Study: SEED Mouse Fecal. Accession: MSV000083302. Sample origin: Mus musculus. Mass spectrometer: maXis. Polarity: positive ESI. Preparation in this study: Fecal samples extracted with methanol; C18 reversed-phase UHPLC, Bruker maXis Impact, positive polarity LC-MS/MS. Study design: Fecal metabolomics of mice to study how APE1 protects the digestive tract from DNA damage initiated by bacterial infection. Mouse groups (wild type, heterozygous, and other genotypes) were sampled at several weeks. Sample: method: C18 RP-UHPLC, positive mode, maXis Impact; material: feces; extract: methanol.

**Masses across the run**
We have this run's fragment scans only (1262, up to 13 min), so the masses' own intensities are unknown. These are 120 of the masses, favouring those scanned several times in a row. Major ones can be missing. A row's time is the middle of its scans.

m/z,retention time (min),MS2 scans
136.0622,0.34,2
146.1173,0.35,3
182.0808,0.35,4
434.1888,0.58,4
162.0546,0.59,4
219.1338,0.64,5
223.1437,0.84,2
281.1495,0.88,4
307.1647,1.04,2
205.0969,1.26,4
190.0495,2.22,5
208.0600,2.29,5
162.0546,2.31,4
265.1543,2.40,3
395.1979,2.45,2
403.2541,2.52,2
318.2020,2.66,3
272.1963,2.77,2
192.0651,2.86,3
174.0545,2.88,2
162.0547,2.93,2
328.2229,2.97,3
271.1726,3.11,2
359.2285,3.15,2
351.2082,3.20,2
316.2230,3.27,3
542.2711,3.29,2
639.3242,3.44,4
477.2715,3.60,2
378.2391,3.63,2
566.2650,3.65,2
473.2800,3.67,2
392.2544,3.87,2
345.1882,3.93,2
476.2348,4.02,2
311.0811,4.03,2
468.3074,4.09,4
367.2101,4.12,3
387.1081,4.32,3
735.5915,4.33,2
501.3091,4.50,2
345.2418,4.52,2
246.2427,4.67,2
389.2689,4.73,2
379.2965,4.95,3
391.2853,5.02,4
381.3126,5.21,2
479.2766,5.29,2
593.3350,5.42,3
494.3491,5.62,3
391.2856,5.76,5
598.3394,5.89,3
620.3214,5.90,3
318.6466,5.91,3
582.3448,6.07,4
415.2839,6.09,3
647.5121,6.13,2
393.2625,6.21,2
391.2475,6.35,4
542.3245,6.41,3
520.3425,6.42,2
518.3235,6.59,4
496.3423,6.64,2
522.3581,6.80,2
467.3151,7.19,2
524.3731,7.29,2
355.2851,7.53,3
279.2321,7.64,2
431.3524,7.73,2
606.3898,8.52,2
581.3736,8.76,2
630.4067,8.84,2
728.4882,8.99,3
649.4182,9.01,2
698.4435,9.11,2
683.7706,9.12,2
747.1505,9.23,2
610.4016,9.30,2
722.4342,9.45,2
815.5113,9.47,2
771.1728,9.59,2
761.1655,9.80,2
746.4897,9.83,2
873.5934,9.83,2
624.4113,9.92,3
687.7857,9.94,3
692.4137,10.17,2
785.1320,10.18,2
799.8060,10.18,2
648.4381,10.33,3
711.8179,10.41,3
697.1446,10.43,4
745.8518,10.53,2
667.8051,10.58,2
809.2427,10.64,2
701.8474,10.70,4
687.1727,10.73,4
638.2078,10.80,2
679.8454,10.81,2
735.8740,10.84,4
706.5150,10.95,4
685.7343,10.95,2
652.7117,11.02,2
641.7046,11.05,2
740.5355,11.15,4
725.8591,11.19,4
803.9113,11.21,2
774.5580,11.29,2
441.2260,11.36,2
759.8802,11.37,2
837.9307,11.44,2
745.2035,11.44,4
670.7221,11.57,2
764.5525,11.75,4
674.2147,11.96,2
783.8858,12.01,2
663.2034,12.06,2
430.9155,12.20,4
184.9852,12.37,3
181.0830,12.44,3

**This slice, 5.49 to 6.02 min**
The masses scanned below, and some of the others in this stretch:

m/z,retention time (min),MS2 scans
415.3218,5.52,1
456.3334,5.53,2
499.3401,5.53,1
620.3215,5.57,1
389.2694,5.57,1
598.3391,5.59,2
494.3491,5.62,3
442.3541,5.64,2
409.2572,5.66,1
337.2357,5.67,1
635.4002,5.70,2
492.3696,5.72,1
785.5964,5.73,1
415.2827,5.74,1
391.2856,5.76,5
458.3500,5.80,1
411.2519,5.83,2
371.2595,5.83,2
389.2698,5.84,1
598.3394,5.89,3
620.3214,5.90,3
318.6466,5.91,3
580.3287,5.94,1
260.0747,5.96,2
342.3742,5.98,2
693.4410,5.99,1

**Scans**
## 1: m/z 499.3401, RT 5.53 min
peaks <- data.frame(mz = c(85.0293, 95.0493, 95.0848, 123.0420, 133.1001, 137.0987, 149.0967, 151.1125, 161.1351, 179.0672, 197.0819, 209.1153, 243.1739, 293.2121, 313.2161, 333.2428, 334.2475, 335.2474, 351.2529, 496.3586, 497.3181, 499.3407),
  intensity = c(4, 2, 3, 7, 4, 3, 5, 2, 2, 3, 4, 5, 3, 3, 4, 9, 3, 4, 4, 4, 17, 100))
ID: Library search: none. No confident formula. Small ions: 85.0293 C4H5O2+.

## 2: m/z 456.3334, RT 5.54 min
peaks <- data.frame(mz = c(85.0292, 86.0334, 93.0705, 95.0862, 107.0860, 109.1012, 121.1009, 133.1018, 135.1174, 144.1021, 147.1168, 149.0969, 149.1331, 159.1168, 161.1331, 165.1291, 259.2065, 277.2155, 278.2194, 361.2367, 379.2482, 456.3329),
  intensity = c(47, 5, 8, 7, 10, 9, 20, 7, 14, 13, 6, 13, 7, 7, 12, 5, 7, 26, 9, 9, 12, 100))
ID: [M+H]+ of CAR 18:2;O2, C25H45NO6 (rule-based lipid annotation). Only the carbons, unsaturation and extra oxygens of the chain are known.
Fragment ions:
  85.0292 C4H5O2+
  93.0705 C7H9+
  95.0862 C7H11+
  107.0860 C8H11+
  109.1012 C8H13+
  121.1009 C9H13+
  133.1018 C10H13+
  135.1174 C10H15+
  144.1021 C7H14NO2+
  147.1168 C11H15+
  149.0969 C10H13O+
  149.1331 C11H17+
  159.1168 C12H15+
  161.1331 C12H17+
  165.1291 C11H17O+
  277.2155 C18H29O2+
  361.2367 C22H33O4+
  379.2482 C22H35O5+
  456.3329 C25H46NO6+ precursor

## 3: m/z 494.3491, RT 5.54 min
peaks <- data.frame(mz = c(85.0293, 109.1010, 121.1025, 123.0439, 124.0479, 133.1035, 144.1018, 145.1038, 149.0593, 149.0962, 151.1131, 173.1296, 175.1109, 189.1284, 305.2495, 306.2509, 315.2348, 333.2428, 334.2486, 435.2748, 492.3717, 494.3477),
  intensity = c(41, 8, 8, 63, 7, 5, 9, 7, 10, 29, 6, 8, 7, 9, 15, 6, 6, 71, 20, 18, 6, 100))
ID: Fragments are those of a acylcarnitine. Mass fits CAR 21:4;O2, C28H47NO6, as [M+H]+. Only the carbons, unsaturation and extra oxygens of the chain are known.
Fragment ions:
  85.0293 C4H5O2+
  109.1010 C8H13+
  121.1025 C9H13+
  123.0439 C7H7O2+
  144.1018 C7H14NO2+
  149.0593 C9H9O2+
  149.0962 C10H13O+
  151.1131 C10H15O+
  175.1109 C12H15O+
  189.1284 C13H17O+
  305.2495 C20H33O2+
  315.2348 C21H31O2+
  333.2428 C21H33O3+
  435.2748 C25H39O6+
  494.3477 C28H48NO6+ precursor

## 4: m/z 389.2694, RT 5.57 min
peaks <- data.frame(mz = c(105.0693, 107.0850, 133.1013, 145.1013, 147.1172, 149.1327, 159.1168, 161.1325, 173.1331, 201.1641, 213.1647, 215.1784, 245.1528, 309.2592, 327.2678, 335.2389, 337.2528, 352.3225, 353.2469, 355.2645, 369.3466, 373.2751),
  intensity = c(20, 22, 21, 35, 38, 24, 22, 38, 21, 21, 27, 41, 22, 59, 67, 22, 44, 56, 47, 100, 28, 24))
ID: Level 3: related to the [M+H]+ ion of methyl (3alpha)-3-hydroxy-12-oxocholan-24-oate, COC(=O)CCC(C)C1CCC2C3CCC4CC(O)CCC4(C)C3CC(=O)C12C, with -CH4 (-16.0313 Da). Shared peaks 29, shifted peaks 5. So [M+H]+ of C24H36O4. The link is tentative.
Fragment ions:
  105.0693 C8H9+
  107.0850 C8H11+
  133.1013 C10H13+
  145.1013 C11H13+
  147.1172 C11H15+
  149.1327 C11H17+
  159.1168 C12H15+
  161.1325 C12H17+
  173.1331 C13H17+
  201.1641 C15H21+
  213.1647 C16H21+
  215.1784 C16H23+
  245.1528 C16H21O2+
  309.2592 C23H33+
  327.2678 C23H35O+
  353.2469 C24H33O2+

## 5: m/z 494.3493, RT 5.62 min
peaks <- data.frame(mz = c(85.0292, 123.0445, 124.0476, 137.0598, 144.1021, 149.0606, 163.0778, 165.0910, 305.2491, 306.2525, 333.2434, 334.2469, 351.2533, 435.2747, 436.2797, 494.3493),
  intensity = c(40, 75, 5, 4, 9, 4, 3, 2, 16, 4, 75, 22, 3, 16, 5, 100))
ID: Fragments are those of a acylcarnitine. Mass fits CAR 21:4;O2, C28H47NO6, as [M+H]+. Only the carbons, unsaturation and extra oxygens of the chain are known.
Fragment ions:
  85.0292 C4H5O2+
  123.0445 C7H7O2+
  137.0598 C8H9O2+
  144.1021 C7H14NO2+
  149.0606 C9H9O2+
  305.2491 C20H33O2+
  333.2434 C21H33O3+
  435.2747 C25H39O6+
  494.3493 C28H48NO6+ precursor

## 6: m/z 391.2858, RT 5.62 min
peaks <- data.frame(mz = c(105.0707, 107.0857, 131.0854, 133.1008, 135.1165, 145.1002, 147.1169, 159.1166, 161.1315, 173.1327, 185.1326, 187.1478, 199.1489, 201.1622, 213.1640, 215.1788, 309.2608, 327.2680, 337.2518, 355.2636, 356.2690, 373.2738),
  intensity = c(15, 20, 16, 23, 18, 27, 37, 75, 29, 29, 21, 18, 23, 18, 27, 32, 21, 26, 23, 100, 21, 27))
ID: C24H39O4+; most likely C24H38O4 as [M+H]+. No structure assigned. Confidence 0.79.
Fragment ions:
  105.0707 C8H9+
  107.0857 C8H11+
  131.0854 C10H11+
  133.1008 C10H13+
  135.1165 C10H15+
  145.1002 C11H13+
  147.1169 C11H15+
  159.1166 C12H15+
  161.1315 C12H17+
  173.1327 C13H17+
  185.1326 C14H17+
  187.1478 C14H19+
  199.1489 C15H19+
  201.1622 C15H21+
  213.1640 C16H21+
  215.1788 C16H23+
  309.2608 C23H33+
  327.2680 C23H35O+
  337.2518 C24H33O+
  355.2636 C24H35O2+
  373.2738 C24H37O3+
Ranked candidates:
  CC(CCC(=O)O)C1CCC2C3CC(=O)C4CC(O)CCC4(C)C3CCC12C as [M+H]+ (0.16)
  3beta,7beta-Dihydroxychol-5-en-24-oic Acid, CC(CCC(=O)O)C1CCC2C3C(O)C=C4CC(O)CCC4(C)C3CCC12C as [M+H]+ (0.06)
  Muricholic acid, CC(CCC(=O)O)C1CCC2C3C(O)C(O)C4CC(O)CCC4(C)C3CCC12C as [M+H-H2O]+ (0.04)
  12alpha-hydroxy-3-oxo-5beta-cholan-24-oate, CC(CCC(=O)O)C1CCC2C3CCC4CC(=O)CCC4(C)C3CC(O)C12C as [M+H]+ (0.04)
  none of these (0.70)

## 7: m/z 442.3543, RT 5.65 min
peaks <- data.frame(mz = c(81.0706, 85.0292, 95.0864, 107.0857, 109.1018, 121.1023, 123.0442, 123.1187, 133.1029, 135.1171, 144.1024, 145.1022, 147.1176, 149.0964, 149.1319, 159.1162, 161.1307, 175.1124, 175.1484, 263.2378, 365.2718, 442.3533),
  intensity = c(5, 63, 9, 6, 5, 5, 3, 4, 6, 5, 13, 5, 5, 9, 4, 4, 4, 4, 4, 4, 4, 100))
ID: CAR 18:1;O, C25H47NO5, [M+H]+; acylcarnitine by its class-specific fragments.
Fragment ions:
  81.0706 C6H9+
  85.0292 C4H5O2+
  95.0864 C7H11+
  107.0857 C8H11+
  109.1018 C8H13+
  121.1023 C9H13+
  123.0442 C7H7O2+
  133.1029 C10H13+
  135.1171 C10H15+
  144.1024 C7H14NO2+
  145.1022 C11H13+
  147.1176 C11H15+
  149.0964 C10H13O+
  149.1319 C11H17+
  159.1162 C12H15+
  175.1124 C12H15O+
  175.1484 C13H19+
  263.2378 C18H31O+
  365.2718 C22H37O4+
  442.3533 C25H48NO5+ precursor

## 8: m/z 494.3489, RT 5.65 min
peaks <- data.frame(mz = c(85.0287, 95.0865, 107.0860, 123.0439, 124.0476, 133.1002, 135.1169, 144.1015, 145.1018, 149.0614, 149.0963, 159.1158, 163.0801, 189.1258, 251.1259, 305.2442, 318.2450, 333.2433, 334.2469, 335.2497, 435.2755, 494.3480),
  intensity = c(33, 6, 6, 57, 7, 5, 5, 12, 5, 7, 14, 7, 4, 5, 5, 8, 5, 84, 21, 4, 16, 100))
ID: Best ion formula, uncertain: C28H48NO6+. This scan alone may not settle the call. Confidence 0.78.
Fragment ions:
  85.0287 C4H5O2+
  95.0865 C7H11+
  107.0860 C8H11+
  123.0439 C7H7O2+
  133.1002 C10H13+
  135.1169 C10H15+
  144.1015 C7H14NO2+
  145.1018 C11H13+
  149.0614 C9H9O2+
  149.0963 C10H13O+
  159.1158 C12H15+
  189.1258 C13H17O+
  251.1259 C14H19O4+
  318.2450 C20H32NO2+
  333.2433 C21H33O3+
  435.2755 C25H39O6+
  494.3480 C28H48NO6+ precursor

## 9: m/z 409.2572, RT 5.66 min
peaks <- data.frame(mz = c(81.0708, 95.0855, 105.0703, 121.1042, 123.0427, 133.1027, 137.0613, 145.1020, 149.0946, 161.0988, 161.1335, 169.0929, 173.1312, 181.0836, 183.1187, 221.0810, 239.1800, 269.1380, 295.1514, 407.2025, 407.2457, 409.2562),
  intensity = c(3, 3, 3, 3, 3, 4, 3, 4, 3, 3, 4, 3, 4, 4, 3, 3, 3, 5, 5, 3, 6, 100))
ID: Best ion formula, uncertain: C23H37O6+. This scan alone may not settle the call. Confidence 0.73.
Fragment ions:
  81.0708 C6H9+
  95.0855 C7H11+
  105.0703 C8H9+
  123.0427 C7H7O2+
  133.1027 C10H13+
  137.0613 C8H9O2+
  145.1020 C11H13+
  149.0946 C10H13O+
  161.1335 C12H17+
  173.1312 C13H17+
  183.1187 C14H15+
  221.0810 C12H13O4+
  269.1380 C14H21O5+
  295.1514 C16H23O5+
  409.2562 C23H37O6+ precursor
Ranked candidates for C23H36O6 [M+H]+:
  Mevinic acid, CCC(C)C(=O)OC1CCC=C2C=CC(C)C(CCC(O)CC(O)CC(=O)O)C21 (0.15)
  none of these (0.85)

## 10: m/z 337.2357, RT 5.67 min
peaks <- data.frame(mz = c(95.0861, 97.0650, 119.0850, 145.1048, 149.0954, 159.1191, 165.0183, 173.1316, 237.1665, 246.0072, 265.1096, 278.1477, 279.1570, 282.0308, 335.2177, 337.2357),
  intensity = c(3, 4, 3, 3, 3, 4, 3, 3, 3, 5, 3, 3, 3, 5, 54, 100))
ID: Best ion formula, uncertain: C20H33O4+. This scan alone may not settle the call.

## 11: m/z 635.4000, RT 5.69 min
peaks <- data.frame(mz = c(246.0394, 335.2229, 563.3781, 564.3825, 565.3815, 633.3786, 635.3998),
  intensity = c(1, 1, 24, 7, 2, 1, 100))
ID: C30H60NaO12+; most likely C30H60O12 as [M+Na]+. No structure assigned. This ion alone may not settle the call. Confidence 0.79.

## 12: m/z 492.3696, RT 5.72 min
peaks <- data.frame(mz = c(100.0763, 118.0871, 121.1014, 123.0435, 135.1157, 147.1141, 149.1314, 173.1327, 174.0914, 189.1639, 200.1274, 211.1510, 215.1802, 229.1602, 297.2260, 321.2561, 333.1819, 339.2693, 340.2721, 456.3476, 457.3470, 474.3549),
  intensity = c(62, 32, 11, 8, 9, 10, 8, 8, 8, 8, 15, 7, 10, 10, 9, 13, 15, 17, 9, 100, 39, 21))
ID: Tentatively Val-DCA, CC(C)C(NC(=O)CCC(C)C1CCC2C3CCC4CC(O)CCC4(C)C3CC(O)C12C)C(=O)O or a related isomer (C29H49NO5, [M+H]+). Confidence 0.69. Class: Steroids and steroid derivatives.
Fragment ions:
  100.0763 C5H10NO+
  118.0871 C5H12NO2+
  121.1014 C9H13+
  123.0435 C7H7O2+
  135.1157 C10H15+
  149.1314 C11H17+
  173.1327 C13H17+
  174.0914 C11H12NO+
  189.1639 C14H21+
  200.1274 C10H18NO3+
  215.1802 C16H23+
  229.1602 C16H21O+
  456.3476 C29H46NO3+
  474.3549 C29H48NO4+

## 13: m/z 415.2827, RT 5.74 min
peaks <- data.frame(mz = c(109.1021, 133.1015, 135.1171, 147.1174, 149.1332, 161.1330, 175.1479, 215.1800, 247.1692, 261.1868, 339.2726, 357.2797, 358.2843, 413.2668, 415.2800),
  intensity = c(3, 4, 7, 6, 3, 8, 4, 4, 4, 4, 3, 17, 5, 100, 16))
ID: The ion is C24H40NaO4+.

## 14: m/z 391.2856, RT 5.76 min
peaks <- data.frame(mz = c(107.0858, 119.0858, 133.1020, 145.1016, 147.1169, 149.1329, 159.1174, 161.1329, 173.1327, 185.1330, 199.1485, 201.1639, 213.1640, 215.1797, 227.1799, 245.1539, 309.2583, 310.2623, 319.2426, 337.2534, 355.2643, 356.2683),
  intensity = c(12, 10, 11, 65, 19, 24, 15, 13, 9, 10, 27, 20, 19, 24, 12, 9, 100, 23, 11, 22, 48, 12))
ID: Putatively 12-Ketolithocholic acid (C24H38O4, [M+H]+): CC(CCC(=O)O)C1CCC2C3CCC4CC(O)CCC4(C)C3CC(=O)C12C A positional isomer or stereoisomer could give the same spectrum.
Fragment ions:
  107.0858 C8H11+
  119.0858 C9H11+
  133.1020 C10H13+
  145.1016 C11H13+
  147.1169 C11H15+
  149.1329 C11H17+
  159.1174 C12H15+
  161.1329 C12H17+
  173.1327 C13H17+
  185.1330 C14H17+
  199.1485 C15H19+
  201.1639 C15H21+
  213.1640 C16H21+
  215.1797 C16H23+
  227.1799 C17H23+
  245.1539 C16H21O2+
  309.2583 C23H33+
  319.2426 C24H31+
  337.2534 C24H33O+
  355.2643 C24H35O2+

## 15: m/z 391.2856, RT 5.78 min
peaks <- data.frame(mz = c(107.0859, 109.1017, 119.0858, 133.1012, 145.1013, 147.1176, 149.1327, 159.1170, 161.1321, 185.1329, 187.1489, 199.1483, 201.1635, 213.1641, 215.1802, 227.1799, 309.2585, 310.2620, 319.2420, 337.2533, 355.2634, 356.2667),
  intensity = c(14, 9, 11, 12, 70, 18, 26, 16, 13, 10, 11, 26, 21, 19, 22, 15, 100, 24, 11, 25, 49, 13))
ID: C24H38O4, seen as [M+H]+. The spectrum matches 12-Ketolithocholic acid, CC(CCC(=O)O)C1CCC2C3CCC4CC(O)CCC4(C)C3CC(=O)C12C (MSI level 2). Isomers are not excluded.
Fragment ions:
  107.0859 C8H11+
  109.1017 C8H13+
  119.0858 C9H11+
  133.1012 C10H13+
  145.1013 C11H13+
  147.1176 C11H15+
  149.1327 C11H17+
  159.1170 C12H15+
  161.1321 C12H17+
  185.1329 C14H17+
  187.1489 C14H19+
  199.1483 C15H19+
  201.1635 C15H21+
  213.1641 C16H21+
  215.1802 C16H23+
  227.1799 C17H23+
  309.2585 C23H33+
  319.2420 C24H31+
  337.2533 C24H33O+
  355.2634 C24H35O2+

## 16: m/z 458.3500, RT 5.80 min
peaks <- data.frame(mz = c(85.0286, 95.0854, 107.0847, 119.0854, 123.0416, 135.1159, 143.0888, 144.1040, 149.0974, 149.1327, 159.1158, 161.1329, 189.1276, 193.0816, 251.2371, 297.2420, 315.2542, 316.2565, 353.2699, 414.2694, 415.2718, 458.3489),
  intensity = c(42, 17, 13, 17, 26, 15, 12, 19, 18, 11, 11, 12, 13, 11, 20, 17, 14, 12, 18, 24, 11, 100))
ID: C25H48NO6+; most likely C25H47NO6 as [M+H]+. No structure assigned. This scan alone may not settle the call. Confidence 0.87.
Fragment ions:
  85.0286 C4H5O2+
  95.0854 C7H11+
  107.0847 C8H11+
  119.0854 C9H11+
  135.1159 C10H15+
  149.0974 C10H13O+
  149.1327 C11H17+
  159.1158 C12H15+
  161.1329 C12H17+
  189.1276 C13H17O+
  251.2371 C17H31O+
  297.2420 C18H33O3+
  315.2542 C18H35O4+
  353.2699 C21H37O4+
  458.3489 C25H48NO6+ precursor

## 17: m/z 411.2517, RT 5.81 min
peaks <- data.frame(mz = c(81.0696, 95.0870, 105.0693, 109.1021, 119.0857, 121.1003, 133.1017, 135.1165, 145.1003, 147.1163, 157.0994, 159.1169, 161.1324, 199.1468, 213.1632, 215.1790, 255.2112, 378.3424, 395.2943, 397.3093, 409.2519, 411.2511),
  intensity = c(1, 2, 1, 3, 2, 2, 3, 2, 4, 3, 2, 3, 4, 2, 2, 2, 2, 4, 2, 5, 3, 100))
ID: Best ion formula, uncertain: C24H36NaO4+. This scan alone may not settle the call. Confidence 0.78.
Fragment ions:
  81.0696 C6H9+
  95.0870 C7H11+
  105.0693 C8H9+
  109.1021 C8H13+
  119.0857 C9H11+
  133.1017 C10H13+
  135.1165 C10H15+
  147.1163 C11H15+
  159.1169 C12H15+
  161.1324 C12H17+
  255.2112 C19H27+
  411.2511 C24H36NaO4+ precursor

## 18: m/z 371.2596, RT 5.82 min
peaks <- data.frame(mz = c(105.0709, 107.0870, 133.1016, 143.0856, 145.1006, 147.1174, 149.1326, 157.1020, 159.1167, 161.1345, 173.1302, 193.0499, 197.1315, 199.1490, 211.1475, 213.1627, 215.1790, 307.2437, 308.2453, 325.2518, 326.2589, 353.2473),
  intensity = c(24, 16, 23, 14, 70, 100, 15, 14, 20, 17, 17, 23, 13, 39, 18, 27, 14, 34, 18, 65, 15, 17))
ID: The ion is C24H35O3+. Confidence 1.00.
Fragment ions:
  105.0709 C8H9+
  107.0870 C8H11+
  133.1016 C10H13+
  143.0856 C11H11+
  145.1006 C11H13+
  147.1174 C11H15+
  149.1326 C11H17+
  157.1020 C12H13+
  159.1167 C12H15+
  197.1315 C15H17+
  199.1490 C15H19+
  211.1475 C16H19+
  213.1627 C16H21+
  215.1790 C16H23+
  307.2437 C23H31+
  325.2518 C23H33O+
  353.2473 C24H33O2+

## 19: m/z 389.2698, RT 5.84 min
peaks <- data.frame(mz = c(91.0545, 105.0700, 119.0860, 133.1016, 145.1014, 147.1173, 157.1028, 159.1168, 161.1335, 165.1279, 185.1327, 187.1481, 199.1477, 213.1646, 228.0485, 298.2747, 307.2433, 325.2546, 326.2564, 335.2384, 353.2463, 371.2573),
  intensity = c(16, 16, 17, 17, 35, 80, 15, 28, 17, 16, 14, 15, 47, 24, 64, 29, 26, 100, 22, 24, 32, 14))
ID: Tentatively 3,12-Diketocholanic acid, CC(CCC(=O)O)C1CCC2C3CCC4CC(=O)CCC4(C)C3CC(=O)C12C (C24H36O4, [M+H]+). Confidence 0.67. Class: Steroids and steroid derivatives.
Fragment ions:
  91.0545 C7H7+
  105.0700 C8H9+
  119.0860 C9H11+
  133.1016 C10H13+
  145.1014 C11H13+
  147.1173 C11H15+
  157.1028 C12H13+
  159.1168 C12H15+
  161.1335 C12H17+
  165.1279 C11H17O+
  185.1327 C14H17+
  187.1481 C14H19+
  199.1477 C15H19+
  213.1646 C16H21+
  307.2433 C23H31+
  325.2546 C23H33O+
  335.2384 C24H31O+
  353.2463 C24H33O2+
  371.2573 C24H35O3+
Ranked candidates for C24H36O4 [M+H]+:
  3,12-Diketocholanic acid, CC(CCC(=O)O)C1CCC2C3CCC4CC(=O)CCC4(C)C3CC(=O)C12C (0.67)
  7,12-Dioxo-5beta-cholan-24-oic acid, CC(CCC(=O)O)C1CCC2C3C(=O)CC4CCCCC4(C)C3CC(=O)C12C (0.03)
  none of these (0.30)

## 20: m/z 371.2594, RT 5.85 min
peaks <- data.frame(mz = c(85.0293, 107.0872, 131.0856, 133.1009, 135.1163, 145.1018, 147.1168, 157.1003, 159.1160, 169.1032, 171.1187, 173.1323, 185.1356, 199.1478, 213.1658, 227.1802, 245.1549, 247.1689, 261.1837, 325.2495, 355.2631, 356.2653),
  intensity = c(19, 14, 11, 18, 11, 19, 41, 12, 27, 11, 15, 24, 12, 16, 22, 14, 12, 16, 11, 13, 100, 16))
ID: Elutes with scan 19, and the two masses fit one molecule, C24H36O4, as [M+H]+ there and [M+H-H2O]+ here. So this ion is probably C24H35O3+.
Fragment ions:
  85.0293 C4H5O2+
  107.0872 C8H11+
  131.0856 C10H11+
  133.1009 C10H13+
  135.1163 C10H15+
  145.1018 C11H13+
  147.1168 C11H15+
  157.1003 C12H13+
  159.1160 C12H15+
  173.1323 C13H17+
  199.1478 C15H19+
  213.1658 C16H21+
  227.1802 C17H23+
  245.1549 C16H21O2+
  247.1689 C16H23O2+
  261.1837 C17H25O2+
  325.2495 C23H33O+

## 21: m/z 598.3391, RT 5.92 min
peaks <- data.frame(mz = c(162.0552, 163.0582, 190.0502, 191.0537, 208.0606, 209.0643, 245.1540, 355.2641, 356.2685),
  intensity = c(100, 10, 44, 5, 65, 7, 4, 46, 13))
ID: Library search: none. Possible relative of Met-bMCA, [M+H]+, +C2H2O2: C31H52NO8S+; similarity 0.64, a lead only. Ranked ion formulas (unconfirmed): C34H48NO8+, score 0.23; C31H52NO8S+, score 0.14.

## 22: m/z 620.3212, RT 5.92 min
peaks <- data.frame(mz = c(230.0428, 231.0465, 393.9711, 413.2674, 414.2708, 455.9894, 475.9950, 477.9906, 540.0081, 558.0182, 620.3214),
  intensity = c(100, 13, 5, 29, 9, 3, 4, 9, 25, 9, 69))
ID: Best ion formula, uncertain: C34H47NNaO8+. This ion alone may not settle the call. Confidence 0.70.

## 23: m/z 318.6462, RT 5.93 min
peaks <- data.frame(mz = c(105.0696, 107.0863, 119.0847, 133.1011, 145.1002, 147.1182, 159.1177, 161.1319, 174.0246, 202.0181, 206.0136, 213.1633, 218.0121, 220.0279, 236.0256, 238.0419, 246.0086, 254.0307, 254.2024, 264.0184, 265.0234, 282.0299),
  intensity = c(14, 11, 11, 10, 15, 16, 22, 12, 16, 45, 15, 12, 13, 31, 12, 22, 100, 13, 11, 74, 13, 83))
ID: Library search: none. No confident formula. Small ions: 107.0863 C8H11+.

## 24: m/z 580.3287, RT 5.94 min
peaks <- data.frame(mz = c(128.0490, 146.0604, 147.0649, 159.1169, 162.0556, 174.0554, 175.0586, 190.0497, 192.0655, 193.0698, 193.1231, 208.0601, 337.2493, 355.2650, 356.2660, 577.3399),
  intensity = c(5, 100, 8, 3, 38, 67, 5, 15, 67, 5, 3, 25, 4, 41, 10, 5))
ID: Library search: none. Ranked ion formulas (unconfirmed): C34H46NO7+, score 0.27; C29H51NNaO7S+, score 0.10; C27H51NO10P+, score 0.08.

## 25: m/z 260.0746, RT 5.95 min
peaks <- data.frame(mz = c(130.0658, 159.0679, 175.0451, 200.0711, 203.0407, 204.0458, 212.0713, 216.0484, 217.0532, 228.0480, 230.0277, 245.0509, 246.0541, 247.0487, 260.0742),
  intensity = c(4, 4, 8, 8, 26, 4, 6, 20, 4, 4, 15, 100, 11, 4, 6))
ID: C14H14NO2S+; most likely C14H13NO2S as [M+H]+. No structure assigned. Confidence 0.88.
Fragment ions:
  200.0711 C12H10NO2+
  212.0713 C13H10NO2+
  216.0484 C12H10NOS+
  228.0480 C13H10NOS+
  230.0277 C12H8NO2S+
  260.0742 C14H14NO2S+ precursor

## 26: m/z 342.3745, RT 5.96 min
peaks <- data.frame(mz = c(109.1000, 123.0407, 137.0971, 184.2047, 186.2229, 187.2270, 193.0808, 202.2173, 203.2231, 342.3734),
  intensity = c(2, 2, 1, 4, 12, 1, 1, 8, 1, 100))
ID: C22H48NO+; most likely C22H48NO as [M]+. No structure assigned. Confidence 0.91.
Fragment ions:
  109.1000 C8H13+
  184.2047 C12H26N+
  186.2229 C12H28N+
  202.2173 C12H28NO+
  342.3734 C22H48NO+ precursor
Ranked candidates for C22H48NO [M]+:
  CCCCCCCCCC[N+](C)(C)CCCCCCCCCCO (in silico) (0.21)
  none of these (0.79)

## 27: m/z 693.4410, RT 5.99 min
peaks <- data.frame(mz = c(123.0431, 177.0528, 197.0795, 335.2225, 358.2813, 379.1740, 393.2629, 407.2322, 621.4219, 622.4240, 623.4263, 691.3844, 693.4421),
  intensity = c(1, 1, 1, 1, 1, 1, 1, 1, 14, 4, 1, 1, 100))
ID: C33H66NaO13+; most likely C33H66O13 as [M+Na]+. No structure assigned. This ion alone may not settle the call. Confidence 0.81.

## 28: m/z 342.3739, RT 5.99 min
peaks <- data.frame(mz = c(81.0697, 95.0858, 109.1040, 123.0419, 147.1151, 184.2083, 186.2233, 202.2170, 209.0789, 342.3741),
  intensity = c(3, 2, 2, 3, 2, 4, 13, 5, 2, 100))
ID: Best ion formula, uncertain: C22H48NO+. Confidence 0.72.
Fragment ions:
  81.0697 C6H9+
  95.0858 C7H11+
  186.2233 C12H28N+
  202.2170 C12H28NO+
  342.3741 C22H48NO+ precursor
Ranked candidates for C22H48NO [M]+:
  decyl-(2-hydroxydecyl)-dimethylazanium, CCCCCCCCCC[N+](C)(C)CC(O)CCCCCCCC (0.11)
  decyl-dimethyl-(nonoxymethyl)azanium, CCCCCCCCCC[N+](C)(C)COCCCCCCCCC (0.06)
  none of these (0.83)

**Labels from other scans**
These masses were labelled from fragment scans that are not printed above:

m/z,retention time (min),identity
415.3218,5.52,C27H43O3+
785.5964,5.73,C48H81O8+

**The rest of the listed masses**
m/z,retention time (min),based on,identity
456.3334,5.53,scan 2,"CAR 18:2;O2, C25H45NO6 [M+H]+"
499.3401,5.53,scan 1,unassigned
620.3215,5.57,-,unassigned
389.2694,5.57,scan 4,probably C24H36O4 [M+H]+
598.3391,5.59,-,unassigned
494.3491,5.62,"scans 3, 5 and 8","CAR 21:4;O2, C28H47NO6 [M+H]+"
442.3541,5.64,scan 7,"CAR 18:1;O, C25H47NO5 [M+H]+"
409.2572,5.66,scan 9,tentatively C23H37O6+
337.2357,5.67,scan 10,tentatively C20H33O4+
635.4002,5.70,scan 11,probably C30H60O12 [M+Na]+
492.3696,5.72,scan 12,"tentatively Val-DCA or an isomer, C29H49NO5 [M+H]+"
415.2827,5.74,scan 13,probably C24H40NaO4+
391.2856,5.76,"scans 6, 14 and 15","putatively 12-Ketolithocholic acid, C24H38O4 [M+H]+"
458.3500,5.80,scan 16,probably C25H47NO6 [M+H]+
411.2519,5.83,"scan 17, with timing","probably [M+Na]+ of the molecule that gives 389.2698 (tentatively 3,12-Diketocholanic acid)"
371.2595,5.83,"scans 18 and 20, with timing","probably [M+H-H2O]+ of the molecule that gives 389.2698 (tentatively 3,12-Diketocholanic acid)"
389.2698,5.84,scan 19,"tentatively 3,12-Diketocholanic acid, C24H36O4 [M+H]+"
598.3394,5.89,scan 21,unassigned
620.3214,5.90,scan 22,tentatively C34H47NNaO8+
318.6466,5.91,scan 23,unassigned
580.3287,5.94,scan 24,unassigned
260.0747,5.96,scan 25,probably C14H13NO2S [M+H]+
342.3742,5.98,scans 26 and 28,probably C22H48NO [M]+
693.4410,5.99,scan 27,probably C33H66O13 [M+Na]+

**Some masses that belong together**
- At 5.84 min, 3 masses probably come from one molecule, tentatively 3,12-Diketocholanic acid (C24H36O4): 389.2698 [M+H]+, 411.2519 [M+Na]+ and 371.2595 [M+H-H2O]+.